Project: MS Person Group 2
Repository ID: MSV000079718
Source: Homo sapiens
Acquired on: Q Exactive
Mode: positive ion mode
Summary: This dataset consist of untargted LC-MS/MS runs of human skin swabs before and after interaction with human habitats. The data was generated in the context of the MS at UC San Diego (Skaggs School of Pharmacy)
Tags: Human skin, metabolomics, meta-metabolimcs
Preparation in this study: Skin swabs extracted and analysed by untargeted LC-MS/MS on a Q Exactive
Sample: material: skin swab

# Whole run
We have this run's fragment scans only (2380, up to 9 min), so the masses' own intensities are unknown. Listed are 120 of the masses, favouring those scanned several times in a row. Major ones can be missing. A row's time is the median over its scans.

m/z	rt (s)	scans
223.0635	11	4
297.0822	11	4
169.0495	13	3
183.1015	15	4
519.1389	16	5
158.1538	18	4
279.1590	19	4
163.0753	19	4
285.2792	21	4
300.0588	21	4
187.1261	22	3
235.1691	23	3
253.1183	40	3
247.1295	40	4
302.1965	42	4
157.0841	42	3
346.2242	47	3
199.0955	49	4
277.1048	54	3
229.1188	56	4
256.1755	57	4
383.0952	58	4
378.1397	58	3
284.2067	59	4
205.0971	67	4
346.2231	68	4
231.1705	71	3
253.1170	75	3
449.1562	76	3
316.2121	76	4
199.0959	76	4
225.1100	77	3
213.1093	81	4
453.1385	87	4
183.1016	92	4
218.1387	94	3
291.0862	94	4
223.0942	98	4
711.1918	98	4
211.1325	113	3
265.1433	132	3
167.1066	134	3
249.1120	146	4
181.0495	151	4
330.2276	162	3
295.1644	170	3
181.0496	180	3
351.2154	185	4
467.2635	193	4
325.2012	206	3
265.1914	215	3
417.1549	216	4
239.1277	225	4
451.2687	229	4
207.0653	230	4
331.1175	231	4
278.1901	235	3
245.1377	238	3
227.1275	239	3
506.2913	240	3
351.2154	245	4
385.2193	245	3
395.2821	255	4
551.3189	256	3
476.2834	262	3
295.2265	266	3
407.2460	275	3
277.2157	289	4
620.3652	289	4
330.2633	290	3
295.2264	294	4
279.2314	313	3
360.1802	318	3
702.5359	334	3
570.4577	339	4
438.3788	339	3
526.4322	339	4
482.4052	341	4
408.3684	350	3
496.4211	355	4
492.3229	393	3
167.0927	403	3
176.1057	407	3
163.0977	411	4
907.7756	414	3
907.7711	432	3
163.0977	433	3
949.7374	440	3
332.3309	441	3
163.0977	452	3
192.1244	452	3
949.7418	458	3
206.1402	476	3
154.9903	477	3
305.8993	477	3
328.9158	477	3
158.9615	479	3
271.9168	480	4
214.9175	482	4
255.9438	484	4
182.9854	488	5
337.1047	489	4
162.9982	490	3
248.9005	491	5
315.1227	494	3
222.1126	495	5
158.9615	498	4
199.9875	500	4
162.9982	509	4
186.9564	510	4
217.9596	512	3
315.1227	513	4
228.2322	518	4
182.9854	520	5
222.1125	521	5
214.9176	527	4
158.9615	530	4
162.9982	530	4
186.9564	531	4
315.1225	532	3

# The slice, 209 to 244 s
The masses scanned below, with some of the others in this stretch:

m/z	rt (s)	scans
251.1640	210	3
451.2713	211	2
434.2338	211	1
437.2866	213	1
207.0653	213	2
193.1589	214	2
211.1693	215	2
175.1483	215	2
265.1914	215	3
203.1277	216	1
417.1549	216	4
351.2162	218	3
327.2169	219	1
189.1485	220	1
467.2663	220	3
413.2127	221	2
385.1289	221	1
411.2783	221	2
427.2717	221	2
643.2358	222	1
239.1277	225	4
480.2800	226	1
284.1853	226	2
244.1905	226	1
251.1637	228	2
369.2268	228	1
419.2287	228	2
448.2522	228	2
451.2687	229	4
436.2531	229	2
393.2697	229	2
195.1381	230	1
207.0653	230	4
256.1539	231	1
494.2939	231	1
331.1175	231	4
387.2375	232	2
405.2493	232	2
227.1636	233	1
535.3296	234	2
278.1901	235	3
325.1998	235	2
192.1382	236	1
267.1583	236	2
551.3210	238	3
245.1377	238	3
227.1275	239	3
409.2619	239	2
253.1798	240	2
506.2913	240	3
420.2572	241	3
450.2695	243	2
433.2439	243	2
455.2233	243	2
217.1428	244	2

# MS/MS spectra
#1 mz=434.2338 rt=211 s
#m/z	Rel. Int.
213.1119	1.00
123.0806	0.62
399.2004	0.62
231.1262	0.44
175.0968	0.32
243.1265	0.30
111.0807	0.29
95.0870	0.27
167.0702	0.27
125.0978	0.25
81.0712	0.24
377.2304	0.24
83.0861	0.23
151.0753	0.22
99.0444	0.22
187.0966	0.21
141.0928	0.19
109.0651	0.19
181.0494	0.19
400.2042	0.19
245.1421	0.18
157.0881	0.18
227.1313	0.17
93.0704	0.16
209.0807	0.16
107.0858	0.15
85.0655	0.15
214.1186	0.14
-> By mass alone: 111.0807 C7H11O+, 109.0651 C7H9O+, 107.0858 C8H11+, 99.0444 C5H7O2+, 93.0704 C7H9+, 85.0655 C5H9O+, 83.0861 C6H11+.

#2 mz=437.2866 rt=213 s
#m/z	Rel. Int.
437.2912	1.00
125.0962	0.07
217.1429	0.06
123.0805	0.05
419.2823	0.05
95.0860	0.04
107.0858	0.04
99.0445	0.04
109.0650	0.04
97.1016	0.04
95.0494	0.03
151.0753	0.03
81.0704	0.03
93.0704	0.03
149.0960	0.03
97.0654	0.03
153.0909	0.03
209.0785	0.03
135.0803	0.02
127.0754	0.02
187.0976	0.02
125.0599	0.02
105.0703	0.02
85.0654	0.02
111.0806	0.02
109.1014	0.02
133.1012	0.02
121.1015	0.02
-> Candidate ion formulas, none certain: C23H42NaO6+, score 0.14. By mass alone: 133.1012 C10H13+, 127.0754 C7H11O2+, 125.0599 C7H9O2+, 121.1015 C9H13+, 111.0806 C7H11O+, 109.1014 C8H13+, 109.0650 C7H9O+, 107.0858 C8H11+, 105.0703 C8H9+, 99.0445 C5H7O2+, 97.1016 C7H13+, 97.0654 C6H9O+, 95.0860 C7H11+, 95.0494 C6H7O+, 93.0704 C7H9+, 85.0654 C5H9O+, 81.0704 C6H9+.

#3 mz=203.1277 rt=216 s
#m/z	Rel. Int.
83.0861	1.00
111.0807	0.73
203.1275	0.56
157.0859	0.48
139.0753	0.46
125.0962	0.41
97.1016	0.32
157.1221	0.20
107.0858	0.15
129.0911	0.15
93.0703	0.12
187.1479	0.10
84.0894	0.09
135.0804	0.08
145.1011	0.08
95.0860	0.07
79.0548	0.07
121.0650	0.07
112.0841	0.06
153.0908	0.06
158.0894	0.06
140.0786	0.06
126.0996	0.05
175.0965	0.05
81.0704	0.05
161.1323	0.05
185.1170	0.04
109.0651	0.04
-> The ion is C10H19O4+.
Peak assignments: 203.1275 C10H19O4+ precursor | 185.1170 C10H17O3+ (loss of H2O) | 175.0965 C8H15O4+ (loss of C2H4) | 157.1221 C9H17O2+ (loss of CH2O2) | 157.0859 C8H13O3+ (loss of C2H6O) | 153.0908 C9H13O2+ | 139.0753 C8H11O2+ | 135.0804 C9H11O+ | 129.0911 C7H13O2+ (loss of C3H6O2) | 121.0650 C8H9O+ | 111.0807 C7H11O+ (loss of C3H8O3) | 109.0651 C7H9O+ | 107.0858 C8H11+ | 97.1016 C7H13+ | 95.0860 C7H11+ | 93.0703 C7H9+ | 83.0861 C6H11+ | 81.0704 C6H9+ | 79.0548 C6H7+

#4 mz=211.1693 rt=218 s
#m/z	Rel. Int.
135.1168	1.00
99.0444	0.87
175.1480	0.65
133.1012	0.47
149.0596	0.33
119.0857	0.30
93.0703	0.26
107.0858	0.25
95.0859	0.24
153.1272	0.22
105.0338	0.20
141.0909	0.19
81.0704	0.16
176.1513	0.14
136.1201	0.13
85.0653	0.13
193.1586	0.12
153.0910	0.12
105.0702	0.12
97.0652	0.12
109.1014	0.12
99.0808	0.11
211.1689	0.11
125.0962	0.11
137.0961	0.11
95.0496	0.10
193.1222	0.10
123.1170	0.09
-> C13H23O2+; most likely C13H22O2 as [M+H]+. No structure assigned.
Peak assignments: 211.1689 C13H23O2+ precursor | 193.1586 C13H21O+ (loss of H2O) | 175.1480 C13H19+ (loss of 2 H2O) | 153.1272 C10H17O+ (loss of C3H6O) | 153.0910 C9H13O2+ (loss of C4H10) | 141.0909 C8H13O2+ (loss of C5H10) | 137.0961 C9H13O+ (loss of C4H10O) | 135.1168 C10H15+ (loss of C3H8O2) | 133.1012 C10H13+ | 123.1170 C9H15+ (loss of C4H8O2) | 109.1014 C8H13+ | 107.0858 C8H11+ | 105.0702 C8H9+ | 99.0808 C6H11O+ | 99.0444 C5H7O2+ | 97.0652 C6H9O+ | 95.0859 C7H11+ | 95.0496 C6H7O+ | 93.0703 C7H9+ | 85.0653 C5H9O+ | 81.0704 C6H9+

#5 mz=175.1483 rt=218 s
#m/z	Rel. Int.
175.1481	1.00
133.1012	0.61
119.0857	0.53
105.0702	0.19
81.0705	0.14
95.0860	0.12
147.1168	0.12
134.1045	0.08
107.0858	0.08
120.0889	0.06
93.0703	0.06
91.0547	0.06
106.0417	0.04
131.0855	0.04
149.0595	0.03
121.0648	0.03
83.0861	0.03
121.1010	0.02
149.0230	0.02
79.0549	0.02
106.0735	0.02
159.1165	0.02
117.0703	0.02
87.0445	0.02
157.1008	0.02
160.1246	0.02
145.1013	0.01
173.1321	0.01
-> Comes out with scan 4, and together they fit one molecule, C13H22O2, as [M+H]+ there and [M+H-2H2O]+ here. So this ion is probably C13H19+.
Candidates for C13H20O [M+H-H2O]+, with the chance of each: 2,5,5-trimethyl-1,3,6,7-tetrahydronaphthalen-2-ol, CC1(O)CC=C2C(=CCCC2(C)C)C1: 0.12 | CC1=CC2=CC(O)CC(C)(C)C2CC1 (in silico): 0.03 | something else: 0.85
Peak assignments: 175.1481 C13H19+ precursor | 147.1168 C11H15+ (loss of C2H4) | 133.1012 C10H13+ (loss of C3H6) | 131.0855 C10H11+ (loss of C3H8) | 119.0857 C9H11+ (loss of C4H8) | 107.0858 C8H11+ (loss of C5H8) | 105.0702 C8H9+ (loss of C5H10) | 95.0860 C7H11+ (loss of C6H8) | 93.0703 C7H9+ (loss of C6H10) | 91.0547 C7H7+ (loss of C6H12) | 83.0861 C6H11+ (loss of C7H8) | 81.0705 C6H9+ (loss of C7H10)

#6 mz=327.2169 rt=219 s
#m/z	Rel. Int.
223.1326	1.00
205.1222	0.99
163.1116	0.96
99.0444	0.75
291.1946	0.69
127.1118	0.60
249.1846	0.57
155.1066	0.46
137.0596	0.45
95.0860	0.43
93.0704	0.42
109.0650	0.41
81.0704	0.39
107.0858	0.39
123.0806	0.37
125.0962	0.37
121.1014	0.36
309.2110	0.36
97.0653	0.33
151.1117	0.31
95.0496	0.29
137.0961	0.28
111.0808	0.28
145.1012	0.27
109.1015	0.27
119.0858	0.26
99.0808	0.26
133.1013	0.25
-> The ion is C18H31O5+.
Peak assignments: 291.1946 C18H27O3+ (loss of 2 H2O) | 249.1846 C16H25O2+ (loss of C2H6O3) | 223.1326 C13H19O3+ | 163.1116 C11H15O+ | 155.1066 C9H15O2+ | 151.1117 C10H15O+ | 145.1012 C11H13+ | 137.0961 C9H13O+ | 137.0596 C8H9O2+ | 133.1013 C10H13+ | 127.1118 C8H15O+ | 121.1014 C9H13+ | 119.0858 C9H11+ | 111.0808 C7H11O+ | 109.1015 C8H13+ | 109.0650 C7H9O+ | 107.0858 C8H11+ | 99.0808 C6H11O+ | 99.0444 C5H7O2+ | 97.0653 C6H9O+ | 95.0860 C7H11+ | 95.0496 C6H7O+ | 93.0704 C7H9+ | 81.0704 C6H9+

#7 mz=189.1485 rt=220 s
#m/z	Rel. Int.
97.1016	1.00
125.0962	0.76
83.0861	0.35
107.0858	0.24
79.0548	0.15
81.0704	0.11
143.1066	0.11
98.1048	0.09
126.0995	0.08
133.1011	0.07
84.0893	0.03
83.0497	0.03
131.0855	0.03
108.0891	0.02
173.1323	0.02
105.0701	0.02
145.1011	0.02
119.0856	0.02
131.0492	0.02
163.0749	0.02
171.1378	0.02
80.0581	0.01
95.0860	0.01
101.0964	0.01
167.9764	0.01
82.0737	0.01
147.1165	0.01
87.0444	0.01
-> C10H21O3+; most likely C10H20O3 as [M+H]+. No structure assigned. Likely class: Fatty Acyls.
Peak assignments: 143.1066 C8H15O2+ (loss of C2H6O) | 107.0858 C8H11+ | 97.1016 C7H13+ (loss of C3H8O3) | 83.0861 C6H11+ | 81.0704 C6H9+ | 79.0548 C6H7+

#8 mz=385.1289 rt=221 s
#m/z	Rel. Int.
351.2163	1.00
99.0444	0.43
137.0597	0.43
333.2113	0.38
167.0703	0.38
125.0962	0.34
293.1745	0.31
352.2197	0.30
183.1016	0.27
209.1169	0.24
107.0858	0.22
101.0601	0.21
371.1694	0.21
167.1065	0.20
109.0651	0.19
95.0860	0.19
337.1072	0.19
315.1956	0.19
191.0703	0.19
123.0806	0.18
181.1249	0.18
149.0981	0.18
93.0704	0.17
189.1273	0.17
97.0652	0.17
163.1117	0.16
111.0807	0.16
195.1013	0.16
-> By mass alone: 111.0807 C7H11O+, 109.0651 C7H9O+, 107.0858 C8H11+, 101.0601 C5H9O2+, 99.0444 C5H7O2+, 97.0652 C6H9O+, 95.0860 C7H11+, 93.0704 C7H9+.

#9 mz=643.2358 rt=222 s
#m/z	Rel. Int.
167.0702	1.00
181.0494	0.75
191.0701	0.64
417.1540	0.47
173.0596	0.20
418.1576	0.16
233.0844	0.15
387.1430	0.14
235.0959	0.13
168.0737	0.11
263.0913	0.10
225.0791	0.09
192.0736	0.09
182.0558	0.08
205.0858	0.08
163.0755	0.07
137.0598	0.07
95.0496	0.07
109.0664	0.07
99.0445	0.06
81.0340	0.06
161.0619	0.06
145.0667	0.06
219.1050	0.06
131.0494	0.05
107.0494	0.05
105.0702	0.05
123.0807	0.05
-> C33H39O13+; most likely C33H38O13 as [M+H]+. No structure assigned. Likely class: Furanoid lignans.
Peak assignments: 417.1540 C22H25O8+ | 387.1430 C21H23O7+ | 263.0913 C14H15O5+ | 235.0959 C13H15O4+ | 205.0858 C12H13O3+ | 191.0701 C11H11O3+ | 181.0494 C9H9O4+ | 173.0596 C11H9O2+ | 167.0702 C9H11O3+ | 163.0755 C10H11O2+ | 137.0598 C8H9O2+ | 131.0494 C9H7O+ | 107.0494 C7H7O+ | 105.0702 C8H9+ | 99.0445 C5H7O2+ | 95.0496 C6H7O+ | 81.0340 C5H5O+

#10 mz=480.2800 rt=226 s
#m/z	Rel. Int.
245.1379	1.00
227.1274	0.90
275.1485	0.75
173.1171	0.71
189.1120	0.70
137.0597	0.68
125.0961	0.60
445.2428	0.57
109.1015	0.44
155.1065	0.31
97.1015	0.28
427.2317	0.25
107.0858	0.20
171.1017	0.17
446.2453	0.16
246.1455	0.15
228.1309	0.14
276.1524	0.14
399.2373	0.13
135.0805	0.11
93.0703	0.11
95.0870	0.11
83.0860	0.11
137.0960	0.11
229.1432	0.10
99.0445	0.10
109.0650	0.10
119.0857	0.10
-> Ion formula probably C22H42NO10+.
Peak assignments: 445.2428 C22H37O9+ (loss of H2O + NH3) | 427.2317 C22H35O8+ (loss of 2 H2O + NH3) | 399.2373 C21H35O7+ | 275.1485 C13H23O6+ | 245.1379 C12H21O5+ | 229.1432 C12H21O4+ | 227.1274 C12H19O4+ | 189.1120 C9H17O4+ | 173.1171 C9H17O3+ | 171.1017 C9H15O3+ | 155.1065 C9H15O2+ | 137.0960 C9H13O+ | 137.0597 C8H9O2+ | 135.0805 C9H11O+ | 119.0857 C9H11+ | 109.1015 C8H13+ | 109.0650 C7H9O+ | 107.0858 C8H11+ | 99.0445 C5H7O2+ | 97.1015 C7H13+ | 93.0703 C7H9+ | 83.0860 C6H11+

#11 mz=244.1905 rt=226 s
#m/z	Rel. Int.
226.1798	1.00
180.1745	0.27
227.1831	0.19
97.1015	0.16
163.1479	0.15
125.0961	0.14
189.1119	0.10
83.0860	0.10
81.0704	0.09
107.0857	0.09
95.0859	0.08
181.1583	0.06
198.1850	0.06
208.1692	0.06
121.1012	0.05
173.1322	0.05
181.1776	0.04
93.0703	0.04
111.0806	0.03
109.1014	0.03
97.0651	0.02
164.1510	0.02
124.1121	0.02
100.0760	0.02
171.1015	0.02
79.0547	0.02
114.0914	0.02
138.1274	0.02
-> C13H26NO3+; most likely C13H25NO3 as [M+H]+. No structure assigned. Likely class: Fatty Acyls.
Candidates for C13H25NO3 [M+H]+, with the chance of each: 13-amino-13-oxotridecanoic acid, NC(=O)CCCCCCCCCCCC(=O)O (in silico): 0.21 | something else: 0.79
Peak assignments: 226.1798 C13H24NO2+ (loss of H2O) | 208.1692 C13H22NO+ (loss of 2 H2O) | 198.1850 C12H24NO+ (loss of CH2O2) | 181.1583 C12H21O+ (loss of CH5NO2) | 180.1745 C12H22N+ (loss of CH2O2 + H2O) | 173.1322 C13H17+ | 163.1479 C12H19+ | 121.1012 C9H13+ | 107.0857 C8H11+ | 97.1015 C7H13+ | 95.0859 C7H11+ | 93.0703 C7H9+ | 83.0860 C6H11+ | 81.0704 C6H9+

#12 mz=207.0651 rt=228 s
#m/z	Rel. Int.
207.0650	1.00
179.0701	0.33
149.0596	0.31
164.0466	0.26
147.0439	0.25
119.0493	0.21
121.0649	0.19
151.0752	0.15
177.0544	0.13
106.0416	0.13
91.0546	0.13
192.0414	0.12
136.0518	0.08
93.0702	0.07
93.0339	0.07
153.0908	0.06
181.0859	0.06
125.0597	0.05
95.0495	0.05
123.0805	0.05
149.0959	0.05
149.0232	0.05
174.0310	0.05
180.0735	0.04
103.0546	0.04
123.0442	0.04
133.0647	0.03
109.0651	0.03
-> The ion is C11H11O4+.
Peak assignments: 207.0650 C11H11O4+ precursor | 192.0414 C10H8O4+• | 179.0701 C10H11O3+ (loss of CO) | 177.0544 C10H9O3+ (loss of CH2O) | 174.0310 C10H6O3+• | 164.0466 C9H8O3+• | 151.0752 C9H11O2+ (loss of C2O2) | 149.0596 C9H9O2+ (loss of C2H2O2) | 149.0232 C8H5O3+ (loss of C3H6O) | 147.0439 C9H7O2+ (loss of C2H4O2) | 136.0518 C8H8O2+• | 133.0647 C9H9O+ (loss of C2H2O3) | 125.0597 C7H9O2+ (loss of C4H2O2) | 123.0442 C7H7O2+ (loss of C4H4O2) | 121.0649 C8H9O+ (loss of C3H2O3) | 119.0493 C8H7O+ (loss of C3H4O3) | 109.0651 C7H9O+ (loss of C4H2O3) | 106.0416 C7H6O+• | 103.0546 C8H7+ | 95.0495 C6H7O+ | 93.0702 C7H9+ | 93.0339 C6H5O+ | 91.0546 C7H7+

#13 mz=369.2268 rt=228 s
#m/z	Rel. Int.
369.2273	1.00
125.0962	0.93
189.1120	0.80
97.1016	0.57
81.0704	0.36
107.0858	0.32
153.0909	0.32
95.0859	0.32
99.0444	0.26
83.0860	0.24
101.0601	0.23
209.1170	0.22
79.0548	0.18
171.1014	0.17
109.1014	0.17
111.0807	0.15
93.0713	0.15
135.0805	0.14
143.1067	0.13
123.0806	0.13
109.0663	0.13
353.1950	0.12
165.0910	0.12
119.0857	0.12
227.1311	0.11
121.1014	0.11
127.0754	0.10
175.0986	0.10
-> The ion is C20H33O6+.
Peak assignments: 369.2273 C20H33O6+ precursor | 353.1950 C19H29O6+ (loss of CH4) | 209.1170 C12H17O3+ | 189.1120 C9H17O4+ | 171.1014 C9H15O3+ | 165.0910 C10H13O2+ | 153.0909 C9H13O2+ | 143.1067 C8H15O2+ | 135.0805 C9H11O+ | 127.0754 C7H11O2+ | 121.1014 C9H13+ | 119.0857 C9H11+ | 111.0807 C7H11O+ | 109.1014 C8H13+ | 107.0858 C8H11+ | 101.0601 C5H9O2+ | 99.0444 C5H7O2+ | 97.1016 C7H13+ | 95.0859 C7H11+ | 83.0860 C6H11+ | 81.0704 C6H9+ | 79.0548 C6H7+

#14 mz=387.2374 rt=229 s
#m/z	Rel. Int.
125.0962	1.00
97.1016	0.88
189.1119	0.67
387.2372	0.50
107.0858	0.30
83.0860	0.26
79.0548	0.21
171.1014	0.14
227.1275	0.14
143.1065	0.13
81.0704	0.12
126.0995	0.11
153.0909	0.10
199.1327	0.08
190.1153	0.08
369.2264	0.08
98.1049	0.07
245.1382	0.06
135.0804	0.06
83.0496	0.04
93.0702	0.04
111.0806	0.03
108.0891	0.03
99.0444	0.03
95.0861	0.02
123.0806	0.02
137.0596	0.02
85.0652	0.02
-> The ion is C20H35O7+.
Peak assignments: 387.2372 C20H35O7+ precursor | 369.2264 C20H33O6+ (loss of H2O) | 245.1382 C12H21O5+ | 227.1275 C12H19O4+ | 199.1327 C11H19O3+ | 189.1119 C9H17O4+ | 171.1014 C9H15O3+ | 153.0909 C9H13O2+ | 143.1065 C8H15O2+ | 135.0804 C9H11O+ | 107.0858 C8H11+ | 97.1016 C7H13+ | 93.0702 C7H9+ | 83.0860 C6H11+ | 83.0496 C5H7O+ | 81.0704 C6H9+ | 79.0548 C6H7+

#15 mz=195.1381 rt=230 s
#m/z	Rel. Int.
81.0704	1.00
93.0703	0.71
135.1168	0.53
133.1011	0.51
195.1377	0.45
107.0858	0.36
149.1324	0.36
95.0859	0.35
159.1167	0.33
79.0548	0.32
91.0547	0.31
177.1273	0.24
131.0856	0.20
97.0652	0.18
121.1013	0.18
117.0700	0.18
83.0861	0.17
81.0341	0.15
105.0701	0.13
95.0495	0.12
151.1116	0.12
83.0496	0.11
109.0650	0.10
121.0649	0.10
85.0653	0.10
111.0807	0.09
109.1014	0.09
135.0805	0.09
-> The ion is C12H19O2+.
Peak assignments: 195.1377 C12H19O2+ precursor | 177.1273 C12H17O+ (loss of H2O) | 159.1167 C12H15+ (loss of 2 H2O) | 151.1116 C10H15O+ (loss of C2H4O) | 149.1324 C11H17+ (loss of CH2O2) | 135.1168 C10H15+ (loss of C2H4O2) | 135.0805 C9H11O+ (loss of C3H8O) | 133.1011 C10H13+ (loss of C2H6O2) | 131.0856 C10H11+ | 121.1013 C9H13+ (loss of C3H6O2) | 121.0649 C8H9O+ (loss of C4H10O) | 117.0700 C9H9+ | 111.0807 C7H11O+ (loss of C5H8O) | 109.1014 C8H13+ (loss of C4H6O2) | 109.0650 C7H9O+ (loss of C5H10O) | 107.0858 C8H11+ (loss of C4H8O2) | 105.0701 C8H9+ (loss of C4H10O2) | 97.0652 C6H9O+ (loss of C6H10O) | 95.0859 C7H11+ | 95.0495 C6H7O+ | 93.0703 C7H9+ | 91.0547 C7H7+ | 85.0653 C5H9O+ | 83.0861 C6H11+ | 83.0496 C5H7O+ | 81.0704 C6H9+ | 81.0341 C5H5O+ | 79.0548 C6H7+

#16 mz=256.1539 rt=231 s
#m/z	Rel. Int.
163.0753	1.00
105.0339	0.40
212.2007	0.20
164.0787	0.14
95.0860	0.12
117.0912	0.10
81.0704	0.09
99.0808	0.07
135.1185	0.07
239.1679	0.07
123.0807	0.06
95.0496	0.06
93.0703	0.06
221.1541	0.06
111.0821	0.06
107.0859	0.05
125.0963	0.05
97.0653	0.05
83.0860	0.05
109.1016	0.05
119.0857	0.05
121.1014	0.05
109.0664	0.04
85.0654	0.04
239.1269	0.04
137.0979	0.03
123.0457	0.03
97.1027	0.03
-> C13H22NO4+; most likely C13H18O4 as [M+NH4]+. No structure assigned. Likely class: Benzene and substituted derivatives.
Peak assignments: 239.1269 C13H19O4+ (loss of NH3) | 163.0753 C10H11O2+ | 121.1014 C9H13+ | 119.0857 C9H11+ | 117.0912 C6H13O2+ | 109.1016 C8H13+ | 107.0859 C8H11+ | 105.0339 C7H5O+ | 99.0808 C6H11O+ | 97.0653 C6H9O+ | 95.0860 C7H11+ | 95.0496 C6H7O+ | 93.0703 C7H9+ | 85.0654 C5H9O+ | 83.0860 C6H11+ | 81.0704 C6H9+

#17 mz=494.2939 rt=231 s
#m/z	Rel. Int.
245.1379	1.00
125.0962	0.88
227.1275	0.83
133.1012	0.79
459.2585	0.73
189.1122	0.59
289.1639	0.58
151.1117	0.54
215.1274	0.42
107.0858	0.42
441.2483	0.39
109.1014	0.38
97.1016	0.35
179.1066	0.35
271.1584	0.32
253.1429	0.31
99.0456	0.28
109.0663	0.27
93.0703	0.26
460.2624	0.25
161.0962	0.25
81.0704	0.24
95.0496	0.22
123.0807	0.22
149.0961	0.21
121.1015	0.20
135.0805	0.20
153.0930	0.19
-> Ion formula probably C23H44NO10+.
Peak assignments: 459.2585 C23H39O9+ (loss of H2O + NH3) | 441.2483 C23H37O8+ (loss of 2 H2O + NH3) | 289.1639 C14H25O6+ | 253.1429 C14H21O4+ | 245.1379 C12H21O5+ | 227.1275 C12H19O4+ | 215.1274 C11H19O4+ | 189.1122 C9H17O4+ | 179.1066 C11H15O2+ | 161.0962 C11H13O+ | 151.1117 C10H15O+ | 149.0961 C10H13O+ | 135.0805 C9H11O+ | 133.1012 C10H13+ | 121.1015 C9H13+ | 109.1014 C8H13+ | 107.0858 C8H11+ | 97.1016 C7H13+ | 95.0496 C6H7O+ | 93.0703 C7H9+ | 81.0704 C6H9+

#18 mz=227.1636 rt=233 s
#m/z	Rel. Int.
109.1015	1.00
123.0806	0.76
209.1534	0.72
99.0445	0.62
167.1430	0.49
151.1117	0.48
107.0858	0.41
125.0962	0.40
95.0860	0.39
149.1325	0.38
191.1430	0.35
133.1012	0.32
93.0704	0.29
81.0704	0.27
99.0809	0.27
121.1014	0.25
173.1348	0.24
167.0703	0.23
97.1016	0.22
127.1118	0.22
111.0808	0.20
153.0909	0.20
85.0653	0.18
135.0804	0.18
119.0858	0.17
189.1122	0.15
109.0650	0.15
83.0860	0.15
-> C13H23O3+; most likely C13H22O3 as [M+H]+. No structure assigned.
Peak assignments: 209.1534 C13H21O2+ (loss of H2O) | 191.1430 C13H19O+ (loss of 2 H2O) | 167.1430 C11H19O+ (loss of C2H4O2) | 153.0909 C9H13O2+ (loss of C4H10O) | 151.1117 C10H15O+ (loss of C3H8O2) | 149.1325 C11H17+ (loss of C2H6O3) | 133.1012 C10H13+ | 127.1118 C8H15O+ | 121.1014 C9H13+ | 119.0858 C9H11+ | 111.0808 C7H11O+ | 109.1015 C8H13+ | 109.0650 C7H9O+ | 107.0858 C8H11+ | 99.0809 C6H11O+ | 99.0445 C5H7O2+ | 97.1016 C7H13+ | 95.0860 C7H11+ | 93.0704 C7H9+ | 85.0653 C5H9O+ | 83.0860 C6H11+ | 81.0704 C6H9+

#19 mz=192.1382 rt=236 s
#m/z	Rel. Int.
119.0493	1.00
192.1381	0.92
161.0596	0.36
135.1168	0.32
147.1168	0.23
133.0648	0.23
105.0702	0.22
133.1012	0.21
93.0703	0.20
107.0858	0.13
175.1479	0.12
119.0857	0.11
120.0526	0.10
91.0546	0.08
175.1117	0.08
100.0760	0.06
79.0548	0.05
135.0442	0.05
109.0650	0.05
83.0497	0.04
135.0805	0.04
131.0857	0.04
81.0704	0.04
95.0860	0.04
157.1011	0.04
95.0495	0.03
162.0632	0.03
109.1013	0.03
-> The ion is C12H18NO+.
Peak assignments: 192.1381 C12H18NO+ precursor | 175.1117 C12H15O+ (loss of NH3) | 147.1168 C11H15+ (loss of CH3NO) | 135.1168 C10H15+ (loss of C2H3NO) | 135.0805 C9H11O+ (loss of C3H7N) | 133.1012 C10H13+ (loss of C2H5NO) | 133.0648 C9H9O+ (loss of C3H9N) | 131.0857 C10H11+ (loss of C2H7NO) | 119.0857 C9H11+ (loss of C3H7NO) | 119.0493 C8H7O+ (loss of C4H11N) | 109.0650 C7H9O+ (loss of C5H9N) | 107.0858 C8H11+ (loss of C4H7NO) | 105.0702 C8H9+ (loss of C4H9NO) | 100.0760 C5H10NO+ (loss of C7H8) | 93.0703 C7H9+ (loss of C5H9NO) | 91.0546 C7H7+ | 83.0497 C5H7O+ | 79.0548 C6H7+

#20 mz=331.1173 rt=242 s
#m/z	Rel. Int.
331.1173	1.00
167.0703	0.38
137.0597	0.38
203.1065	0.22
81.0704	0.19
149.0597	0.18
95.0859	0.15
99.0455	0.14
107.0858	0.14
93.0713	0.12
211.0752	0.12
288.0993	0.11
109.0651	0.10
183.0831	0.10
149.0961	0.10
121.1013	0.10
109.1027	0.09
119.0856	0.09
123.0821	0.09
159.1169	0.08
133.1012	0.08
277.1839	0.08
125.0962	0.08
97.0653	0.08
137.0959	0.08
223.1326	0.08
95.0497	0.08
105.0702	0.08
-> C18H19O6+; most likely C18H18O6 as [M+H]+. No structure assigned.
Peak assignments: 331.1173 C18H19O6+ precursor | 288.0993 C16H16O5+• | 211.0752 C14H11O2+ | 203.1065 C13H15O2+ | 167.0703 C9H11O3+ | 159.1169 C12H15+ | 149.0961 C10H13O+ | 149.0597 C9H9O2+ | 137.0959 C9H13O+ | 137.0597 C8H9O2+ | 133.1012 C10H13+ | 121.1013 C9H13+ | 119.0856 C9H11+ | 109.0651 C7H9O+ | 107.0858 C8H11+ | 105.0702 C8H9+ | 97.0653 C6H9O+ | 95.0859 C7H11+ | 95.0497 C6H7O+ | 81.0704 C6H9+

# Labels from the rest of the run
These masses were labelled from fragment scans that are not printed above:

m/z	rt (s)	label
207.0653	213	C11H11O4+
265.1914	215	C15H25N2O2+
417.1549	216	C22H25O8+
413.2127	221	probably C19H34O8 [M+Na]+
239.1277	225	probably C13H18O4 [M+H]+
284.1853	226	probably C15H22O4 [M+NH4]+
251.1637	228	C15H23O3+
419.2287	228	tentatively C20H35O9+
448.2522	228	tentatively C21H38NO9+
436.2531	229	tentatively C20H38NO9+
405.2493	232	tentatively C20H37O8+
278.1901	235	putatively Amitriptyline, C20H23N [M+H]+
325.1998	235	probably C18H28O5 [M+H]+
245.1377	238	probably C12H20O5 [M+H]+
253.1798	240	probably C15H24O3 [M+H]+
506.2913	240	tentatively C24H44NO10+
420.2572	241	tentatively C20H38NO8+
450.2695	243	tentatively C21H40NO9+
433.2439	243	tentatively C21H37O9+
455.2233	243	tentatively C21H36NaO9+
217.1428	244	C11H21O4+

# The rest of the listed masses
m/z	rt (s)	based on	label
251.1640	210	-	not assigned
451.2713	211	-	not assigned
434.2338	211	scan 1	not assigned
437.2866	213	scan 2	not assigned
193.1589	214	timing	probably [M+H-H2O]+ of the molecule that gives 211.1693 (C13H22O2)
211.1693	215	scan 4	probably C13H22O2 [M+H]+
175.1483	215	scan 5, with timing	probably [M+H-2H2O]+ of the molecule that gives 211.1693 (C13H22O2)
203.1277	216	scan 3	C10H19O4+
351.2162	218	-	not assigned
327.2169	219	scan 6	C18H31O5+
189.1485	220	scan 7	probably C10H20O3 [M+H]+
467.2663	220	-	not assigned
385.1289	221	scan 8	not assigned
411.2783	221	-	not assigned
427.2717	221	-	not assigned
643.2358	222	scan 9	probably C33H38O13 [M+H]+
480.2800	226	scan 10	tentatively C22H42NO10+
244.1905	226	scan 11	probably C13H25NO3 [M+H]+
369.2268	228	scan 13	C20H33O6+
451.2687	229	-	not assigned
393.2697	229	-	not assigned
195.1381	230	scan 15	C12H19O2+
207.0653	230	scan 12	C11H11O4+
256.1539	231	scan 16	probably C13H18O4 [M+NH4]+
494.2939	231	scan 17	tentatively C23H44NO10+
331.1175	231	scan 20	probably C18H18O6 [M+H]+
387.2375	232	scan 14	C20H35O7+
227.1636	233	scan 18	probably C13H22O3 [M+H]+
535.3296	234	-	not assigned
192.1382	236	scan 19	C12H18NO+
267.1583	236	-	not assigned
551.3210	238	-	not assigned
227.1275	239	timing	probably [M+H-H2O]+ of the molecule that gives 245.1377 (C12H20O5)
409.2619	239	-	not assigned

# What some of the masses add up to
- At 215 s, 3 masses probably come from one molecule, C13H22O2: 211.1693 [M+H]+, 193.1589 [M+H-H2O]+ and 175.1483 [M+H-2H2O]+.
- At 238 s, 2 masses probably come from one molecule, C12H20O5: 245.1377 [M+H]+ and 227.1275 [M+H-H2O]+.